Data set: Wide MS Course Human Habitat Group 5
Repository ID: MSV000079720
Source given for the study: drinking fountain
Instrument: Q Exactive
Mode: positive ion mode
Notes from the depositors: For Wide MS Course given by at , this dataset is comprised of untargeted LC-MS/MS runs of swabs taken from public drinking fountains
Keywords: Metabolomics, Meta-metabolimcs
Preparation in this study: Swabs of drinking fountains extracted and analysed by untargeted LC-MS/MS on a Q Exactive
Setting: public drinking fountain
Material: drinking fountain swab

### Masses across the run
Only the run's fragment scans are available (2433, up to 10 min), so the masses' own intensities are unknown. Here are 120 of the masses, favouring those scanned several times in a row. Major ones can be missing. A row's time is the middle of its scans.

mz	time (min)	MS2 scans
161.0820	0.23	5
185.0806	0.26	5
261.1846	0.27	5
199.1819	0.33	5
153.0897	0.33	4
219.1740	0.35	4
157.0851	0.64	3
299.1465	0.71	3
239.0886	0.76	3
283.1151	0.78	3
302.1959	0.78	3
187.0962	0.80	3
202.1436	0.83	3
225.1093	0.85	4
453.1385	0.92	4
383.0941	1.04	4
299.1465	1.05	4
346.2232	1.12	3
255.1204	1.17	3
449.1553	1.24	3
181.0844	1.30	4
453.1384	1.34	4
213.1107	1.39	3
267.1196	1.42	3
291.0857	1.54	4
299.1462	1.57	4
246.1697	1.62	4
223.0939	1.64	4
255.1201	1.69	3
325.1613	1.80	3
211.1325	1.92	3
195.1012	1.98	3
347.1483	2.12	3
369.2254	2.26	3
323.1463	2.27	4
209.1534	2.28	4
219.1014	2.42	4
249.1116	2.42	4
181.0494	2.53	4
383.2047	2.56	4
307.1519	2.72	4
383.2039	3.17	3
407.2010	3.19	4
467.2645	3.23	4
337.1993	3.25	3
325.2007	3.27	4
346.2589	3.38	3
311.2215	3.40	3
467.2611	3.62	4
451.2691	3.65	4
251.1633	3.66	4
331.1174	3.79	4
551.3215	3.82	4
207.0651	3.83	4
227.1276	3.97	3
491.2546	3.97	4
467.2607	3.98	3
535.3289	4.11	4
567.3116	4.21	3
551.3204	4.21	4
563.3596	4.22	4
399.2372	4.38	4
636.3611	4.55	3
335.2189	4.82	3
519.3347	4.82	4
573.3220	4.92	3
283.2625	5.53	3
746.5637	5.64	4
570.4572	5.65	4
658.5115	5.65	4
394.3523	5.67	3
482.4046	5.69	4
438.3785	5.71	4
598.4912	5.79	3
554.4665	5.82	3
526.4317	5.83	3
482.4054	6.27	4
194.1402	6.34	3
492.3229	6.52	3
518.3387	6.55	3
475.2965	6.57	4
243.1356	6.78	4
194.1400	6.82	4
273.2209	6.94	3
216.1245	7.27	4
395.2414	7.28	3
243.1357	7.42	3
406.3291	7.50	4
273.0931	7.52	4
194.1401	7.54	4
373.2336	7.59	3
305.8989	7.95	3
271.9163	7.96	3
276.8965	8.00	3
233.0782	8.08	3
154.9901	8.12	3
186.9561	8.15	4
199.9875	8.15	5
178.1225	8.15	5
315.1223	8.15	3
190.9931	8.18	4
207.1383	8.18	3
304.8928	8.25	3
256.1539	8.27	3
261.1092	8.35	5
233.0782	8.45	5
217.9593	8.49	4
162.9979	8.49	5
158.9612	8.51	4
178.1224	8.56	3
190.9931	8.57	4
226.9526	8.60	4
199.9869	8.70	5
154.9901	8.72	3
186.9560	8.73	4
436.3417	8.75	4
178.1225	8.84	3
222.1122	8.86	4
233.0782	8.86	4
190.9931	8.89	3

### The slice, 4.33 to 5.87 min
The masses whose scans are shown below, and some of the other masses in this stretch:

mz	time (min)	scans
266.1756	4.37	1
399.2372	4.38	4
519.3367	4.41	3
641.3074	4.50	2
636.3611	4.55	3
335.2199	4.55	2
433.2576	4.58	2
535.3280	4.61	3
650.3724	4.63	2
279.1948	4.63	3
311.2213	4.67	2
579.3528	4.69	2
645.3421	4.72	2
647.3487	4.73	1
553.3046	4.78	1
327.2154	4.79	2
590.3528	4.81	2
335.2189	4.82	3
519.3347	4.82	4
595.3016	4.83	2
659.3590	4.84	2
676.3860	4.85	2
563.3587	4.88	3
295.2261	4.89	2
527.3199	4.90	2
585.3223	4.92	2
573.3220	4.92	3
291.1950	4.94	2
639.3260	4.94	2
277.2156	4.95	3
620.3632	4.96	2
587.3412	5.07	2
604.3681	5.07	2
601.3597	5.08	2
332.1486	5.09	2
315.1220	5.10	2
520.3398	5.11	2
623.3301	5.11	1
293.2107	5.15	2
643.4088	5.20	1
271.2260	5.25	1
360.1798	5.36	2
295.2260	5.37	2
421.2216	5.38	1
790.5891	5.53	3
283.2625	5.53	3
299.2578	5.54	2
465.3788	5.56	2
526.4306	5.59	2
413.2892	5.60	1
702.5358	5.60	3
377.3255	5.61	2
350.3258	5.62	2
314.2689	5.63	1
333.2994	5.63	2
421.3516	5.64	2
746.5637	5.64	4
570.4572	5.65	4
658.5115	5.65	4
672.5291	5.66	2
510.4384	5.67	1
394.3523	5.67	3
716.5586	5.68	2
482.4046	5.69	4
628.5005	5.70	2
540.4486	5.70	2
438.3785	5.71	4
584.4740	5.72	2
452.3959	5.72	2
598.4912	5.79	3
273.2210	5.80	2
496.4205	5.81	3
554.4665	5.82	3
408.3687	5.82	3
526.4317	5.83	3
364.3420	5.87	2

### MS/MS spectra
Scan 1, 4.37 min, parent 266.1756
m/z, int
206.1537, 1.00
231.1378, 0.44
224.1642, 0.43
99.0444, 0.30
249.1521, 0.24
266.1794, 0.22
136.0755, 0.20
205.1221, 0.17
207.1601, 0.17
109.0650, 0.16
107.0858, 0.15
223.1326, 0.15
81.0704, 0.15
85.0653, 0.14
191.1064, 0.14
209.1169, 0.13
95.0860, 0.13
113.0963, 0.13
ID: Likely formula C15H23NO3 ([M+H]+, ion C15H24NO3+).
Annotated peaks:
81.0704 C6H9+ (C9H15NO3 lost)
85.0653 C5H9O+ (C10H15NO2 lost)
95.0860 C7H11+ (C8H13NO3 lost)
99.0444 C5H7O2+ (C10H17NO lost)
107.0858 C8H11+ (C7H13NO3 lost)
109.0650 C7H9O+ (C8H15NO2 lost)
113.0963 C7H13O+ (C8H11NO2 lost)
136.0755 C8H10NO+ (C7H14O2 lost)
191.1064 C12H15O2+ (C3H9NO lost)
205.1221 C13H17O2+ (C2H7NO lost)
206.1537 C13H20NO+ (C2H4O2 lost)
209.1169 C12H17O3+ (C3H7N lost)
223.1326 C13H19O3+ (C2H5N lost)
224.1642 C13H22NO2+ (C2H2O lost)
231.1378 C15H19O2+ (H2O + NH3 lost)

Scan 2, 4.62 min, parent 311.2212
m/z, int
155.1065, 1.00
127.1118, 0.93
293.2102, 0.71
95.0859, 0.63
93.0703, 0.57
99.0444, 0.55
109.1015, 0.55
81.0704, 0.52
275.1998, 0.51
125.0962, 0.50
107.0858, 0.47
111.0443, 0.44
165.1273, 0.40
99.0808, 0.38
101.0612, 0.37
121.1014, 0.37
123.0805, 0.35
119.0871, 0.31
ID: The ion is C18H31O4+.
Annotated peaks:
81.0704 C6H9+
93.0703 C7H9+
95.0859 C7H11+
99.0444 C5H7O2+
99.0808 C6H11O+
107.0858 C8H11+
109.1015 C8H13+
111.0443 C6H7O2+
127.1118 C8H15O+ (C10H16O3 lost)
155.1065 C9H15O2+ (C9H16O2 lost)
165.1273 C11H17O+ (C7H14O3 lost)
275.1998 C18H27O2+ (2 H2O lost)
293.2102 C18H29O3+ (H2O lost)

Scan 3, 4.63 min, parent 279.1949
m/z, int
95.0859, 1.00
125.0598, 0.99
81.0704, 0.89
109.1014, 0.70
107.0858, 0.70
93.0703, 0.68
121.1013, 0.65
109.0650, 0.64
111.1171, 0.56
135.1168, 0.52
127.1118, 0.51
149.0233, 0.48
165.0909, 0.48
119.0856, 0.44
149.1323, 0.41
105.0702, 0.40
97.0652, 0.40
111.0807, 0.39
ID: Level 3: related to the [M+H]+ ion of b-Caryophyllene oxide, C=C1CCC2OC2(C)CCC2C1CC2(C)C, with +C2H2O2 (+58.0055 Da). Formula C17H26O3, [M+H]+. The scaffold is a hypothesis.
Annotated peaks:
81.0704 C6H9+ (C11H18O3 lost)
93.0703 C7H9+ (C10H18O3 lost)
95.0859 C7H11+ (C10H16O3 lost)
97.0652 C6H9O+ (C11H18O2 lost)
105.0702 C8H9+ (C9H18O3 lost)
107.0858 C8H11+ (C9H16O3 lost)
109.0650 C7H9O+ (C10H18O2 lost)
109.1014 C8H13+ (C9H14O3 lost)
111.0807 C7H11O+ (C10H16O2 lost)
111.1171 C8H15+ (C9H12O3 lost)
119.0856 C9H11+ (C8H16O3 lost)
125.0598 C7H9O2+ (C10H18O lost)
135.1168 C10H15+ (C7H12O3 lost)
149.1323 C11H17+ (C6H10O3 lost)
165.0909 C10H13O2+ (C7H14O lost)

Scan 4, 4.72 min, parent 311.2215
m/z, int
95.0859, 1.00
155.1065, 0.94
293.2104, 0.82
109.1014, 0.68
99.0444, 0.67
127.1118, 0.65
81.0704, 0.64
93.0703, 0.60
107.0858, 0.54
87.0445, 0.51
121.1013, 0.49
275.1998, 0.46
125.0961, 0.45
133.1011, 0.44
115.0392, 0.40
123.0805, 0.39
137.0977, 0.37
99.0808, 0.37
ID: The ion is C18H31O4+.
Annotated peaks:
81.0704 C6H9+
87.0445 C4H7O2+
93.0703 C7H9+
95.0859 C7H11+
99.0444 C5H7O2+
99.0808 C6H11O+
107.0858 C8H11+
109.1014 C8H13+
115.0392 C5H7O3+ (C13H24O lost)
127.1118 C8H15O+ (C10H16O3 lost)
133.1011 C10H13+ (C8H18O4 lost)
155.1065 C9H15O2+ (C9H16O2 lost)
275.1998 C18H27O2+ (2 H2O lost)
293.2104 C18H29O3+ (H2O lost)

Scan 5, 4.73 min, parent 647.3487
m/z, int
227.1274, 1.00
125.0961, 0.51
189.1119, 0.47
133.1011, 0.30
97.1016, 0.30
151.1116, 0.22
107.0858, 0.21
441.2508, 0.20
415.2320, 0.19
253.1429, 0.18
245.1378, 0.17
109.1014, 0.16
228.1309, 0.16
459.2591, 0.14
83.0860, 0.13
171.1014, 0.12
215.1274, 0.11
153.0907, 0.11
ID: Fragments with one fitting formula: 171.1014 C9H15O3+, 151.1116 C10H15O+, 133.1011 C10H13+, 109.1014 C8H13+, 107.0858 C8H11+, 97.1016 C7H13+, 83.0860 C6H11+. Formula: undetermined. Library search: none.

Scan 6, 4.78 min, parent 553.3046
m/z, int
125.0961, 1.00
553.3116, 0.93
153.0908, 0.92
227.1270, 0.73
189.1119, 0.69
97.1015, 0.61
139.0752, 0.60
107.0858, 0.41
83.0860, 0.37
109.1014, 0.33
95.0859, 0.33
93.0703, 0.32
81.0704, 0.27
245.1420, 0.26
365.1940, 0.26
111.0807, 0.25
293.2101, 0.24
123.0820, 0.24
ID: Fragments with one fitting formula: 111.0807 C7H11O+, 109.1014 C8H13+, 107.0858 C8H11+, 97.1015 C7H13+, 95.0859 C7H11+, 93.0703 C7H9+, 83.0860 C6H11+, 81.0704 C6H9+. Formula: undetermined. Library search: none.

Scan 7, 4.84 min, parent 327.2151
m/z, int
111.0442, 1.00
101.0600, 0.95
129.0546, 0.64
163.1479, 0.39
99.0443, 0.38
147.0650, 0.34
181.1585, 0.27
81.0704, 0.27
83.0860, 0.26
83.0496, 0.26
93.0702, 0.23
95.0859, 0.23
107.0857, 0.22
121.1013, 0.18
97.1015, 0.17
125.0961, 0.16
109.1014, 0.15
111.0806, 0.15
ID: Ion formula probably C18H31O5+.
Annotated peaks:
81.0704 C6H9+
83.0496 C5H7O+
83.0860 C6H11+
93.0702 C7H9+
95.0859 C7H11+
97.1015 C7H13+
99.0443 C5H7O2+
101.0600 C5H9O2+
107.0857 C8H11+
109.1014 C8H13+
111.0442 C6H7O2+
111.0806 C7H11O+
129.0546 C6H9O3+ (C12H22O2 lost)
147.0650 C6H11O4+ (C12H20O lost)
163.1479 C12H19+ (C6H12O5 lost)
181.1585 C12H21O+ (C6H10O4 lost)

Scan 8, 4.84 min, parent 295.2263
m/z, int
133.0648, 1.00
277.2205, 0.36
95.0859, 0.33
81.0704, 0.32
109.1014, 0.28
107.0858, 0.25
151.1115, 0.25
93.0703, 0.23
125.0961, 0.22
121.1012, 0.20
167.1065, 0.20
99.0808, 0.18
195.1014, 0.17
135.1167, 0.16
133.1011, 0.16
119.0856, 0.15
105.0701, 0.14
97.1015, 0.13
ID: Likely formula C18H30O3 ([M+H]+, ion C18H31O3+).
Annotated peaks:
81.0704 C6H9+
93.0703 C7H9+
95.0859 C7H11+
97.1015 C7H13+ (C11H18O3 lost)
99.0808 C6H11O+ (C12H20O2 lost)
105.0701 C8H9+ (C10H22O3 lost)
107.0858 C8H11+ (C10H20O3 lost)
109.1014 C8H13+ (C10H18O3 lost)
119.0856 C9H11+ (C9H20O3 lost)
133.0648 C9H9O+
133.1011 C10H13+ (C8H18O3 lost)
135.1167 C10H15+ (C8H16O3 lost)
151.1115 C10H15O+ (C8H16O2 lost)
167.1065 C10H15O2+ (C8H16O lost)
195.1014 C11H15O3+ (C7H16 lost)

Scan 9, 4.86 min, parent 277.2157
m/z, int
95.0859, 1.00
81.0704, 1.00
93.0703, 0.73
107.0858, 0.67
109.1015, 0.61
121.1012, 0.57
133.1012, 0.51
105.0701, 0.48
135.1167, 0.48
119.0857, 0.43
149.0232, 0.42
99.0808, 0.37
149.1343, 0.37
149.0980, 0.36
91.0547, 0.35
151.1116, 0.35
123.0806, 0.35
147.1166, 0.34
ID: Appears at about the same time as scan 8, and together they fit one molecule, C18H30O3, as [M+H]+ there and [M+H-H2O]+ here. Going by this scan only: Tentative: FA 18:4 (C18H28O2, [M+H]+).
Annotated peaks:
81.0704 C6H9+ (C12H20O2 lost)
91.0547 C7H7+ (C11H22O2 lost)
93.0703 C7H9+ (C11H20O2 lost)
95.0859 C7H11+ (C11H18O2 lost)
99.0808 C6H11O+ (C12H18O lost)
105.0701 C8H9+ (C10H20O2 lost)
107.0858 C8H11+ (C10H18O2 lost)
109.1015 C8H13+ (C10H16O2 lost)
119.0857 C9H11+ (C9H18O2 lost)
133.1012 C10H13+ (C8H16O2 lost)
135.1167 C10H15+ (C8H14O2 lost)
147.1166 C11H15+ (C7H14O2 lost)
151.1116 C10H15O+ (C8H14O lost)

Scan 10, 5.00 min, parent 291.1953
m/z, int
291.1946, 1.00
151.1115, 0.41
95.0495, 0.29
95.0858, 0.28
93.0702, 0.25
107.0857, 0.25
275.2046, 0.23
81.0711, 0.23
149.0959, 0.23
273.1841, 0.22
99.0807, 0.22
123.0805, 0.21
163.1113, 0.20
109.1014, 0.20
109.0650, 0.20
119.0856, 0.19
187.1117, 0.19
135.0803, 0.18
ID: The ion is C18H27O3+.
Annotated peaks:
93.0702 C7H9+ (C11H18O3 lost)
95.0495 C6H7O+ (C12H20O2 lost)
95.0858 C7H11+ (C11H16O3 lost)
99.0807 C6H11O+ (C12H16O2 lost)
107.0857 C8H11+ (C10H16O3 lost)
109.0650 C7H9O+ (C11H18O2 lost)
109.1014 C8H13+ (C10H14O3 lost)
119.0856 C9H11+ (C9H16O3 lost)
151.1115 C10H15O+ (C8H12O2 lost)
163.1113 C11H15O+ (C7H12O2 lost)
187.1117 C13H15O+ (C5H12O2 lost)
273.1841 C18H25O2+ (H2O lost)
291.1946 precursor

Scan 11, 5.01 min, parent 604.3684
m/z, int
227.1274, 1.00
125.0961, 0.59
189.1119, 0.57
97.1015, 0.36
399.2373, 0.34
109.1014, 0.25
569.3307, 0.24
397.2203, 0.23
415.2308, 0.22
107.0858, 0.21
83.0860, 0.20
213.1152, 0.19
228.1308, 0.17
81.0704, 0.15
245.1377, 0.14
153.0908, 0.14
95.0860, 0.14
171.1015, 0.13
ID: Likely formula C30H50O11 ([M+NH4]+, ion C30H54NO11+). Class: Glycerolipids.
Annotated peaks:
81.0704 C6H9+
83.0860 C6H11+
95.0860 C7H11+
97.1015 C7H13+
107.0858 C8H11+
109.1014 C8H13+
153.0908 C9H13O2+
171.1015 C9H15O3+
189.1119 C9H17O4+
213.1152 C14H15NO+•
227.1274 C12H19O4+
245.1377 C12H21O5+
399.2373 C21H35O7+
569.3307 C30H49O10+ (H2O + NH3 lost)

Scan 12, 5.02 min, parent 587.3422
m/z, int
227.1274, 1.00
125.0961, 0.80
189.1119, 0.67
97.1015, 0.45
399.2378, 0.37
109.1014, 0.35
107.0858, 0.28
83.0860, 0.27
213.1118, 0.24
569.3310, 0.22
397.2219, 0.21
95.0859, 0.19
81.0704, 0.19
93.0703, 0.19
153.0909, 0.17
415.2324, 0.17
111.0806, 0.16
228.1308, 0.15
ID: Comes out with scan 11, and the two masses fit one molecule, C30H50O11, as [M+NH4]+ there and [M+H]+ here. That would make the ion C30H51O11+.
Annotated peaks:
81.0704 C6H9+
83.0860 C6H11+
93.0703 C7H9+
95.0859 C7H11+
97.1015 C7H13+
107.0858 C8H11+
109.1014 C8H13+
111.0806 C7H11O+
153.0909 C9H13O2+
189.1119 C9H17O4+
213.1118 C11H17O4+
227.1274 C12H19O4+
397.2219 C21H33O7+ (C9H18O4 lost)
399.2378 C21H35O7+ (C9H16O4 lost)
415.2324 C21H35O8+ (C9H16O3 lost)
569.3310 C30H49O10+ (H2O lost)

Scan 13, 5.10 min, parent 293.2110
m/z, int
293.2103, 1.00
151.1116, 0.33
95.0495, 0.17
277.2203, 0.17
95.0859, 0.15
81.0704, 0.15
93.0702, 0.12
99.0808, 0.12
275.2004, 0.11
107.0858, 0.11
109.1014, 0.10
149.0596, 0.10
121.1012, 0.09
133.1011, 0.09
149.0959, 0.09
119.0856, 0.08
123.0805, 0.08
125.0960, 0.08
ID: The ion is C18H29O3+.
Annotated peaks:
81.0704 C6H9+
93.0702 C7H9+
95.0495 C6H7O+ (C12H22O2 lost)
95.0859 C7H11+ (C11H18O3 lost)
99.0808 C6H11O+ (C12H18O2 lost)
107.0858 C8H11+ (C10H18O3 lost)
109.1014 C8H13+ (C10H16O3 lost)
119.0856 C9H11+ (C9H18O3 lost)
133.1011 C10H13+ (C8H16O3 lost)
149.0596 C9H9O2+ (C9H20O lost)
151.1116 C10H15O+ (C8H14O2 lost)
275.2004 C18H27O2+ (H2O lost)
293.2103 precursor

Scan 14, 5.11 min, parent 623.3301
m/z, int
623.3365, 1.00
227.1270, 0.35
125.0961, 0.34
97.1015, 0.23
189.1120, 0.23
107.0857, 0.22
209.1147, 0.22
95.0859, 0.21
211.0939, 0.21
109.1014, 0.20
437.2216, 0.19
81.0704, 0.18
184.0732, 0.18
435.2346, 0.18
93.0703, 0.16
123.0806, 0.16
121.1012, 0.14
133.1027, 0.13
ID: Fragments with one fitting formula: 109.1014 C8H13+, 107.0857 C8H11+, 97.1015 C7H13+, 95.0859 C7H11+, 93.0703 C7H9+, 81.0704 C6H9+. Formula: undetermined. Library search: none.

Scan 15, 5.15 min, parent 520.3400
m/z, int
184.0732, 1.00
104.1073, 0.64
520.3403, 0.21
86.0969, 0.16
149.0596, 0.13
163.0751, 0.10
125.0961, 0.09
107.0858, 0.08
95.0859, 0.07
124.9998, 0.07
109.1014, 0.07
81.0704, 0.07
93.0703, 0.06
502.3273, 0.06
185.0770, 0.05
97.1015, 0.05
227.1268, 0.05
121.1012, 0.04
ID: [M+H]+ of LPC 18:2, C26H50NO7P (rule-based lipid annotation).
Annotated peaks:
81.0704 C6H9+
86.0969 C5H12N+
93.0703 C7H9+
95.0859 C7H11+
97.1015 C7H13+
104.1073 C5H14NO+
107.0858 C8H11+
109.1014 C8H13+
124.9998 C2H6O4P+
149.0596 C9H9O2+
163.0751 C10H11O2+
184.0732 C5H15NO4P+
227.1268 C12H19O4+
502.3273 C26H49NO6P+ (H2O lost)
520.3403 precursor

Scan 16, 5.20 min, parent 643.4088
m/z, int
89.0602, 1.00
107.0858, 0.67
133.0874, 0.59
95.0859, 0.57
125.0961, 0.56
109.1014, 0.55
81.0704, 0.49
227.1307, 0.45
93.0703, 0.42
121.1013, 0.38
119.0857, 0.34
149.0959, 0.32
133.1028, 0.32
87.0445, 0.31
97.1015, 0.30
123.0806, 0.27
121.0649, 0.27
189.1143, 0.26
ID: Fragments with one fitting formula: 121.0649 C8H9O+, 119.0857 C9H11+, 109.1014 C8H13+, 107.0858 C8H11+, 97.1015 C7H13+, 95.0859 C7H11+, 93.0703 C7H9+, 89.0602 C4H9O2+, 87.0445 C4H7O2+, 81.0704 C6H9+. Formula: undetermined. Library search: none.

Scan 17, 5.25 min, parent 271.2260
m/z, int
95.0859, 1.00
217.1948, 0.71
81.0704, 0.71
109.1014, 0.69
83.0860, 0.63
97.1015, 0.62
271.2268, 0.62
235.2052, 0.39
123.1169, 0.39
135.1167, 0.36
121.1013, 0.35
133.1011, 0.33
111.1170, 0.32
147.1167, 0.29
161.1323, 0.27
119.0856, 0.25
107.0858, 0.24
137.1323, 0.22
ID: Likely formula C16H30O3 ([M+H]+, ion C16H31O3+).
Annotated peaks:
81.0704 C6H9+ (C10H22O3 lost)
83.0860 C6H11+ (C10H20O3 lost)
95.0859 C7H11+ (C9H20O3 lost)
97.1015 C7H13+ (C9H18O3 lost)
107.0858 C8H11+
109.1014 C8H13+ (C8H18O3 lost)
111.1170 C8H15+ (C8H16O3 lost)
119.0856 C9H11+
123.1169 C9H15+ (C7H16O3 lost)
133.1011 C10H13+
135.1167 C10H15+
137.1323 C10H17+ (C6H14O3 lost)
147.1167 C11H15+
217.1948 C16H25+ (3 H2O lost)
235.2052 C16H27O+ (2 H2O lost)
271.2268 precursor

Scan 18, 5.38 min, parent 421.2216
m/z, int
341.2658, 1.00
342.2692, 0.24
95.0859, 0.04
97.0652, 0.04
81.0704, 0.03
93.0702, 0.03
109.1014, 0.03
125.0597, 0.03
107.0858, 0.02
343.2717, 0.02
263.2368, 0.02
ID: [M+Na]+ of C18H38O7S; probably 2-[2-(2-dodecoxyethoxy)ethoxy]ethyl hydrogen sulfate, CCCCCCCCCCCCOCCOCCOCCOS(=O)(=O)O or a near isomer.
Annotated peaks:
95.0859 C7H11+
341.2658 C18H38NaO4+ (SO3 lost)

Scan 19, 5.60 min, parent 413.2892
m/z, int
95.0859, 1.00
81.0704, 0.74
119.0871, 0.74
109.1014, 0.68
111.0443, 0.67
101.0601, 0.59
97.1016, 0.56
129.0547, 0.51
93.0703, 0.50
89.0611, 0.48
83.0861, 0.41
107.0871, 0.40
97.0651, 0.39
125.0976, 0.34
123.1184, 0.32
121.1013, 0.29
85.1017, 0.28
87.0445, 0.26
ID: Fragments with one fitting formula: 129.0547 C6H9O3+, 111.0443 C6H7O2+, 109.1014 C8H13+, 101.0601 C5H9O2+, 97.1016 C7H13+, 97.0651 C6H9O+, 95.0859 C7H11+, 93.0703 C7H9+, 87.0445 C4H7O2+, 85.1017 C6H13+, 83.0861 C6H11+, 81.0704 C6H9+. Formula: undetermined. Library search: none.

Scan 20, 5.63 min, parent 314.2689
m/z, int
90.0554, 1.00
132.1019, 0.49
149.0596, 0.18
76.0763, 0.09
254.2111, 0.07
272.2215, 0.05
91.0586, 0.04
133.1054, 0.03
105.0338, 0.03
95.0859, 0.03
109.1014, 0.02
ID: Level 2: C18H35NO3 | [M+H]+ | CCCCCCCCCCCCCCC(=O)NC(C)C(=O)O Chain isomers are possible.
Annotated peaks:
90.0554 C3H8NO2+
95.0859 C7H11+
109.1014 C8H13+
132.1019 C6H14NO2+ (C12H22O lost)
254.2111 C15H28NO2+ (C3H8O lost)
272.2215 C15H30NO3+ (C3H6 lost)

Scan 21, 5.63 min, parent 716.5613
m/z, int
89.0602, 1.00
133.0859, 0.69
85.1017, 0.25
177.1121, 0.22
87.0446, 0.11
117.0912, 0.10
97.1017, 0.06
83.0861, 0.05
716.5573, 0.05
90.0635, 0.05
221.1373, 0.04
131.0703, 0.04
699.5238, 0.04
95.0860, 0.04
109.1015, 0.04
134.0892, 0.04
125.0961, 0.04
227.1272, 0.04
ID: Fragments with one fitting formula: 133.0859 C6H13O3+, 117.0912 C6H13O2+, 97.1017 C7H13+, 89.0602 C4H9O2+, 87.0446 C4H7O2+, 85.1017 C6H13+, 83.0861 C6H11+. Formula: undetermined. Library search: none.

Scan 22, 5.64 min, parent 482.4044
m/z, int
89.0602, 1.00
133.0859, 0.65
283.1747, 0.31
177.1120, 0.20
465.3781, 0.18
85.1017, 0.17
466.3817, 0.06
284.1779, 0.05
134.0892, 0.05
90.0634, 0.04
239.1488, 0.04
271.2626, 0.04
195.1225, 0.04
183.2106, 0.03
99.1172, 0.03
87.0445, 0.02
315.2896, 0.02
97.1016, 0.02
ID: Likely formula C25H52O7 ([M+NH4]+, ion C25H56NO7+). Class: Organooxygen compounds.
Annotated peaks:
85.1017 C6H13+
239.1488 C10H23O6+
283.1747 C12H27O7+ (C13H29N lost)
465.3781 C25H53O7+ (NH3 lost)
Structure candidates for C25H52O7 [M+NH4]+, most likely first:
CCCCCCCCCCCCCOCCOCCOCCOCCOCCOCCO, p=27%
CCCCCCCCCCCC(C)OCCOCCOCCOCCOCCOCCO (in silico), p=8%
something else, p=65%

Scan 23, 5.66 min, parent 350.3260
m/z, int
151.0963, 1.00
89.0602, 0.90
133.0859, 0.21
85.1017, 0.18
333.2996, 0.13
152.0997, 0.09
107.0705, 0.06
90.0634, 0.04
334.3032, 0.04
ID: Tentatively 2-[2-(2-tridecoxyethoxy)ethoxy]ethanol, CCCCCCCCCCCCCOCCOCCOCCO or a related isomer (C19H40O4, [M+NH4]+). Class: Organooxygen compounds.
Annotated peaks:
85.1017 C6H13+
107.0705 C4H11O3+
151.0963 C6H15O4+ (C13H29N lost)
333.2996 C19H41O4+ (NH3 lost)

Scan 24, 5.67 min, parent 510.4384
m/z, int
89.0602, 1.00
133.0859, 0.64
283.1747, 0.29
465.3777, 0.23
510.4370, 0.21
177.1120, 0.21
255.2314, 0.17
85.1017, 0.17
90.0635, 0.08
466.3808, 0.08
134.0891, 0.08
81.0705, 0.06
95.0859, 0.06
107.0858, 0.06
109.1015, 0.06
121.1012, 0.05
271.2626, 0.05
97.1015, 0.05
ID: Ion formula probably C27H60NO7+. This scan alone may not settle the call.
Annotated peaks:
81.0705 C6H9+
85.1017 C6H13+
95.0859 C7H11+
97.1015 C7H13+
107.0858 C8H11+
109.1015 C8H13+
255.2314 C16H31O2+
271.2626 C17H35O2+
283.1747 C12H27O7+
465.3777 C25H53O7+ (C2H7N lost)
510.4370 precursor
Structure candidates for C27H56O7 [M+NH4]+, most likely first:
CCCCCCCCCCCCCCCOCCOCCOCCOCCOCCOCCO, p=32%
something else, p=68%

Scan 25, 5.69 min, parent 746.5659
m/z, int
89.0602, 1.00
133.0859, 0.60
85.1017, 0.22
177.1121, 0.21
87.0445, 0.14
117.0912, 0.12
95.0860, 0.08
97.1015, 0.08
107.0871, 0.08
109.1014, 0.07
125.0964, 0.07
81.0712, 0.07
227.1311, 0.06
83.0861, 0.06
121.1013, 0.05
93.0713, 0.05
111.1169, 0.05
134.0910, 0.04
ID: Likely formula C37H76O13 ([M+NH4]+, ion C37H80NO13+).
Annotated peaks:
83.0861 C6H11+
85.1017 C6H13+
87.0445 C4H7O2+
89.0602 C4H9O2+
95.0860 C7H11+
97.1015 C7H13+
109.1014 C8H13+
111.1169 C8H15+
117.0912 C6H13O2+
133.0859 C6H13O3+
177.1121 C8H17O4+
Structure candidates for C37H76O13 [M+NH4]+, most likely first:
CCCCCCCCCCCCCOCCOCCOCCOCCOCCOCCOCCOCCOCCOCCOCCOCCO, p=37%
CC(C)CCCCCCCCCCOCCOCCOCCOCCOCCOCCOCCOCCOCCOCCOCCOCCO, p=4%
something else, p=59%

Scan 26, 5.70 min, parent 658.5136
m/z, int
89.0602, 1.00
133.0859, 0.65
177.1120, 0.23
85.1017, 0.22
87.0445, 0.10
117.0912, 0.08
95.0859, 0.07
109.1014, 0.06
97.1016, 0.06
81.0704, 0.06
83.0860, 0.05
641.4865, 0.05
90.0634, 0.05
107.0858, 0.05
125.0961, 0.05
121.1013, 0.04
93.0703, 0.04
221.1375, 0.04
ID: Fragments with one fitting formula: 133.0859 C6H13O3+, 117.0912 C6H13O2+, 109.1014 C8H13+, 97.1016 C7H13+, 95.0859 C7H11+, 89.0602 C4H9O2+, 87.0445 C4H7O2+, 85.1017 C6H13+, 83.0860 C6H11+, 81.0704 C6H9+. Formula: undetermined. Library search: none.

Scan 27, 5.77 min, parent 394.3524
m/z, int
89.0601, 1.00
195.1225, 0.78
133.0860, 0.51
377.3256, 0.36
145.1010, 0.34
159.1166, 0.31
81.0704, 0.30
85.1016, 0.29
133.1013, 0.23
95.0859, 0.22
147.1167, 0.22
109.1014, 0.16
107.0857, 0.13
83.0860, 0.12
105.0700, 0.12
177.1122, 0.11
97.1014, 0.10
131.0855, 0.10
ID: Ion formula probably C21H48NO5+.
Annotated peaks:
81.0704 C6H9+
83.0860 C6H11+
85.1016 C6H13+
95.0859 C7H11+
97.1014 C7H13+
105.0700 C8H9+
107.0857 C8H11+
109.1014 C8H13+
131.0855 C10H11+
133.1013 C10H13+
145.1010 C11H13+
147.1167 C11H15+
159.1166 C12H15+
195.1225 C8H19O5+ (C13H29N lost)
377.3256 C21H45O5+ (NH3 lost)
Structure candidates for C21H44O5 [M+NH4]+, most likely first:
2-[2-[2-(2-tridecoxyethoxy)ethoxy]ethoxy]ethanol, CCCCCCCCCCCCCOCCOCCOCCOCCO, p=25%
2-[2-[2-[2-(11-methyldodecoxy)ethoxy]ethoxy]ethoxy]ethanol, CC(C)CCCCCCCCCCOCCOCCOCCOCCO, p=3%
something else, p=72%

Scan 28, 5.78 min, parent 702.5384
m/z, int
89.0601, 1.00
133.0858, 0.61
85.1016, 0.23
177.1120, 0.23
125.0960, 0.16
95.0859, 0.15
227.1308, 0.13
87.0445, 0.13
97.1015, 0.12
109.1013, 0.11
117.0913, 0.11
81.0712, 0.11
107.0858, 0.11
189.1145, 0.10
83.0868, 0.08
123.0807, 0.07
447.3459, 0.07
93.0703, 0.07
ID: Likely formula C35H72O12 ([M+NH4]+, ion C35H76NO12+).
Annotated peaks:
85.1016 C6H13+
87.0445 C4H7O2+
89.0601 C4H9O2+
93.0703 C7H9+
95.0859 C7H11+
97.1015 C7H13+
107.0858 C8H11+
109.1013 C8H13+
117.0913 C6H13O2+
133.0858 C6H13O3+
177.1120 C8H17O4+
189.1145 C12H15NO+•
227.1308 C15H17NO+•
Structure candidates for C35H72O12 [M+NH4]+, most likely first:
CCCCCCCCCCCCCOCCOCCOCCOCCOCCOCCOCCOCCOCCOCCOCCO, p=47%
CC(C)CCCCCCCCCCOCCOCCOCCOCCOCCOCCOCCOCCOCCOCCOCCO, p=4%
something else, p=49%

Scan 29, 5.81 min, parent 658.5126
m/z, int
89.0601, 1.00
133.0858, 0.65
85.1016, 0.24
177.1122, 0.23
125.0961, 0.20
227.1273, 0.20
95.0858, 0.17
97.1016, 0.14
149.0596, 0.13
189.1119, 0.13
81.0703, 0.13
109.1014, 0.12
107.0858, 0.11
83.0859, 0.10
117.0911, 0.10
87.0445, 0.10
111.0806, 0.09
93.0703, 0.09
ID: Ion formula probably C33H72NO11+.
Annotated peaks:
81.0703 C6H9+
83.0859 C6H11+
85.1016 C6H13+
87.0445 C4H7O2+
89.0601 C4H9O2+
93.0703 C7H9+
95.0858 C7H11+
97.1016 C7H13+
107.0858 C8H11+
109.1014 C8H13+
111.0806 C7H11O+
117.0911 C6H13O2+
133.0858 C6H13O3+
149.0596 C9H9O2+
177.1122 C8H17O4+
189.1119 C9H17O4+
227.1273 C12H19O4+
Structure candidates for C33H68O11 [M+NH4]+, most likely first:
C13-Alcohol-10-ethoxylate, CCCCCCCCCCCCCOCCOCCOCCOCCOCCOCCOCCOCCOCCOCCO, p=25%
CC(C)CCCCCCCCCCOCCOCCOCCOCCOCCOCCOCCOCCOCCOCCO, p=3%
something else, p=72%

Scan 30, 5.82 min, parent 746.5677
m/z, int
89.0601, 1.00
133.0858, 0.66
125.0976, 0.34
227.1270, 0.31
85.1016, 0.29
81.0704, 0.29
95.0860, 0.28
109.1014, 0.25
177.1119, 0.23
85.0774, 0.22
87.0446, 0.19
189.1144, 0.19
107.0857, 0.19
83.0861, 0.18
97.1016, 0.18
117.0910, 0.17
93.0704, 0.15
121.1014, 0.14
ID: Ion formula probably C41H81NO8P+.
Annotated peaks:
81.0704 C6H9+
83.0861 C6H11+
85.1016 C6H13+
87.0446 C4H7O2+
93.0704 C7H9+
95.0860 C7H11+
97.1016 C7H13+
107.0857 C8H11+
109.1014 C8H13+
117.0910 C6H13O2+
189.1144 C12H15NO+•
227.1270 C12H19O4+

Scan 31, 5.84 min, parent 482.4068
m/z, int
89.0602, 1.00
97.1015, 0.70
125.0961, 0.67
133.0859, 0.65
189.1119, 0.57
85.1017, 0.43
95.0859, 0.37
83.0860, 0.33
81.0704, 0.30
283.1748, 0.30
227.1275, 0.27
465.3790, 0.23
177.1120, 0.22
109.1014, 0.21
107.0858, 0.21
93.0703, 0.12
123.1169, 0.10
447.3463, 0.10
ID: Likely formula C25H52O7 ([M+NH4]+, ion C25H56NO7+). This scan alone may not settle the call.
Annotated peaks:
81.0704 C6H9+
83.0860 C6H11+
85.1017 C6H13+
93.0703 C7H9+
95.0859 C7H11+
97.1015 C7H13+
107.0858 C8H11+
109.1014 C8H13+
123.1169 C9H15+
189.1119 C9H17O4+
227.1275 C12H19O4+
283.1748 C12H27O7+ (C13H29N lost)
465.3790 C25H53O7+ (NH3 lost)

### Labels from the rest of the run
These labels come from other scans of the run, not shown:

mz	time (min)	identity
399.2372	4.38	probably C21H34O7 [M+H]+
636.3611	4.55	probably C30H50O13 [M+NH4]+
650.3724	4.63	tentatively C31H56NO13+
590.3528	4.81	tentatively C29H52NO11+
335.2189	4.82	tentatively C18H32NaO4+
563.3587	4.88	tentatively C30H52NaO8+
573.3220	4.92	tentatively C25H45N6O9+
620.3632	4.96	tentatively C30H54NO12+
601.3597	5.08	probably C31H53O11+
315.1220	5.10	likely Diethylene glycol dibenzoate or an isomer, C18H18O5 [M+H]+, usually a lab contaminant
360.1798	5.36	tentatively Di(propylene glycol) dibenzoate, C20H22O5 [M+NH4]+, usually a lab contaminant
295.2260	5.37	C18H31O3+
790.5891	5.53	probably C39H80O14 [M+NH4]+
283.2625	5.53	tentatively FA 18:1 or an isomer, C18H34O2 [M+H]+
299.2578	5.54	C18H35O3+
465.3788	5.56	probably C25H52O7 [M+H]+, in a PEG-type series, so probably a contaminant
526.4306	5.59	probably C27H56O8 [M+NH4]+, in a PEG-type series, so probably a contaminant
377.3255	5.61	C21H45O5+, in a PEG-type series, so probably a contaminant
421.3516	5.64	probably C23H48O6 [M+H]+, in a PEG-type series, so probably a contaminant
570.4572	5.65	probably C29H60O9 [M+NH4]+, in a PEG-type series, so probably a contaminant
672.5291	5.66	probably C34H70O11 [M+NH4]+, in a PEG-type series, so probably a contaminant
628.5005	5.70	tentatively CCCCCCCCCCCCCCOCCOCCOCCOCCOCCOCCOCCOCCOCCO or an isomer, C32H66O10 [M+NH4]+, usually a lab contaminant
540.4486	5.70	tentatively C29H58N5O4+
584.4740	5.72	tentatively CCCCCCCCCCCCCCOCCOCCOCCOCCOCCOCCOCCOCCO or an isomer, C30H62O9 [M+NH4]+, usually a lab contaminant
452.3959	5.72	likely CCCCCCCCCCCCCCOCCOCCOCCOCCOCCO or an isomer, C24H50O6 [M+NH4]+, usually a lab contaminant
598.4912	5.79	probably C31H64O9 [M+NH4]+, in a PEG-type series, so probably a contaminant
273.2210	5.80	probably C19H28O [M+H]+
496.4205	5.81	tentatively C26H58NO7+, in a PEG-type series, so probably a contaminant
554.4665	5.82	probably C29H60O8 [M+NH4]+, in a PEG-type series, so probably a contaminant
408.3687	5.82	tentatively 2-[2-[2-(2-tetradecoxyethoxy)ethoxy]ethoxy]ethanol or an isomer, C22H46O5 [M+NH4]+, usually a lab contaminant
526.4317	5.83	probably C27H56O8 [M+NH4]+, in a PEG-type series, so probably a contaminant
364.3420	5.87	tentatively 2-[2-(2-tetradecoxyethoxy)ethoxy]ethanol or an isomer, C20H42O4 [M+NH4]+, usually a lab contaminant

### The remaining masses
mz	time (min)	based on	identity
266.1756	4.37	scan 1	probably C15H23NO3 [M+H]+
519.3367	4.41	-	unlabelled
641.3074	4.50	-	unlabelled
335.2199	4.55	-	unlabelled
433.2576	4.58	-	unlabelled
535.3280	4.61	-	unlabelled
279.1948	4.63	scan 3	probably C17H26O3 [M+H]+
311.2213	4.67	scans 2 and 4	C18H31O4+
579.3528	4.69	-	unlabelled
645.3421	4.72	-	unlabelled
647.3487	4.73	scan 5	unlabelled
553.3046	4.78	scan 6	unlabelled
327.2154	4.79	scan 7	tentatively C18H31O5+
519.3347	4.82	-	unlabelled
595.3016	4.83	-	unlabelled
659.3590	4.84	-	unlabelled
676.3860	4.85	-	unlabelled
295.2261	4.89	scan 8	probably C18H30O3 [M+H]+
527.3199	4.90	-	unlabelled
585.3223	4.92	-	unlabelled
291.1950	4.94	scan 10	C18H27O3+
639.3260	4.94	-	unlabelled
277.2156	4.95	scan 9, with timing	tentatively FA 18:4 or an isomer, C18H28O2 [M+H]+, though it may just be [M+H-H2O]+ of the molecule that gives 295.2261 (C18H30O3)
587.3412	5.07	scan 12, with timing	probably [M+H]+ of the molecule that gives 604.3681 (C30H50O11)
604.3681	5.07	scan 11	probably C30H50O11 [M+NH4]+
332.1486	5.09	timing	probably [M+NH4]+ of the molecule that gives 315.1220 (likely Diethylene glycol dibenzoate or an isomer), usually a lab contaminant
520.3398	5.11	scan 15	LPC 18:2, C26H50NO7P [M+H]+
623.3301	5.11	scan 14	unlabelled
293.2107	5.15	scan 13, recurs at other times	C18H29O3+ (perhaps background, or a peak's tail)
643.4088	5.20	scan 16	unlabelled
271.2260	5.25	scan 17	probably C16H30O3 [M+H]+
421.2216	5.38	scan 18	likely 2-[2-(2-dodecoxyethoxy)ethoxy]ethyl hydrogen sulfate or an isomer, C18H38O7S [M+Na]+, usually a lab contaminant
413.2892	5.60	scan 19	unlabelled
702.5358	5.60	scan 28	probably C35H72O12 [M+NH4]+
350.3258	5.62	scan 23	tentatively 2-[2-(2-tridecoxyethoxy)ethoxy]ethanol or an isomer, C19H40O4 [M+NH4]+, usually a lab contaminant
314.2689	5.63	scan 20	putatively CCCCCCCCCCCCCCC(=O)NC(C)C(=O)O or an isomer, C18H35NO3 [M+H]+
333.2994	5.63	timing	probably [M+H]+ of the molecule that gives 350.3258 (tentatively 2-[2-(2-tridecoxyethoxy)ethoxy]ethanol or an isomer), usually a lab contaminant
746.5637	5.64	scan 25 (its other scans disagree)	probably C37H76O13 [M+NH4]+
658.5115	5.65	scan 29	tentatively C33H72NO11+
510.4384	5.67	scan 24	tentatively C27H60NO7+, in a PEG-type series, so probably a contaminant
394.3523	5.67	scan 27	tentatively C21H48NO5+, in a PEG-type series, so probably a contaminant
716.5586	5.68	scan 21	unlabelled
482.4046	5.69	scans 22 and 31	probably C25H52O7 [M+NH4]+, in a PEG-type series, so probably a contaminant
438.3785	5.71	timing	probably [M+NH4]+ of the molecule that gives 421.3516 (C23H48O6), in a PEG-type series, so probably a contaminant

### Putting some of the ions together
- At 5.07 min, 2 masses probably come from one molecule, C30H50O11: 604.3681 [M+NH4]+ and 587.3412 [M+H]+.
- At 5.10 min, 2 masses probably come from one molecule, likely Diethylene glycol dibenzoate or an isomer (C18H18O5), usually a lab contaminant: 315.1220 [M+H]+ and 332.1486 [M+NH4]+.
- At 5.62 min, 2 masses probably come from one molecule, tentatively 2-[2-(2-tridecoxyethoxy)ethoxy]ethanol or an isomer (C19H40O4), usually a lab contaminant: 350.3258 [M+NH4]+ and 333.2994 [M+H]+.
- At 5.64 min, 2 masses probably come from one molecule, C23H48O6, in a PEG-type series, so probably a contaminant: 421.3516 [M+H]+ and 438.3785 [M+NH4]+.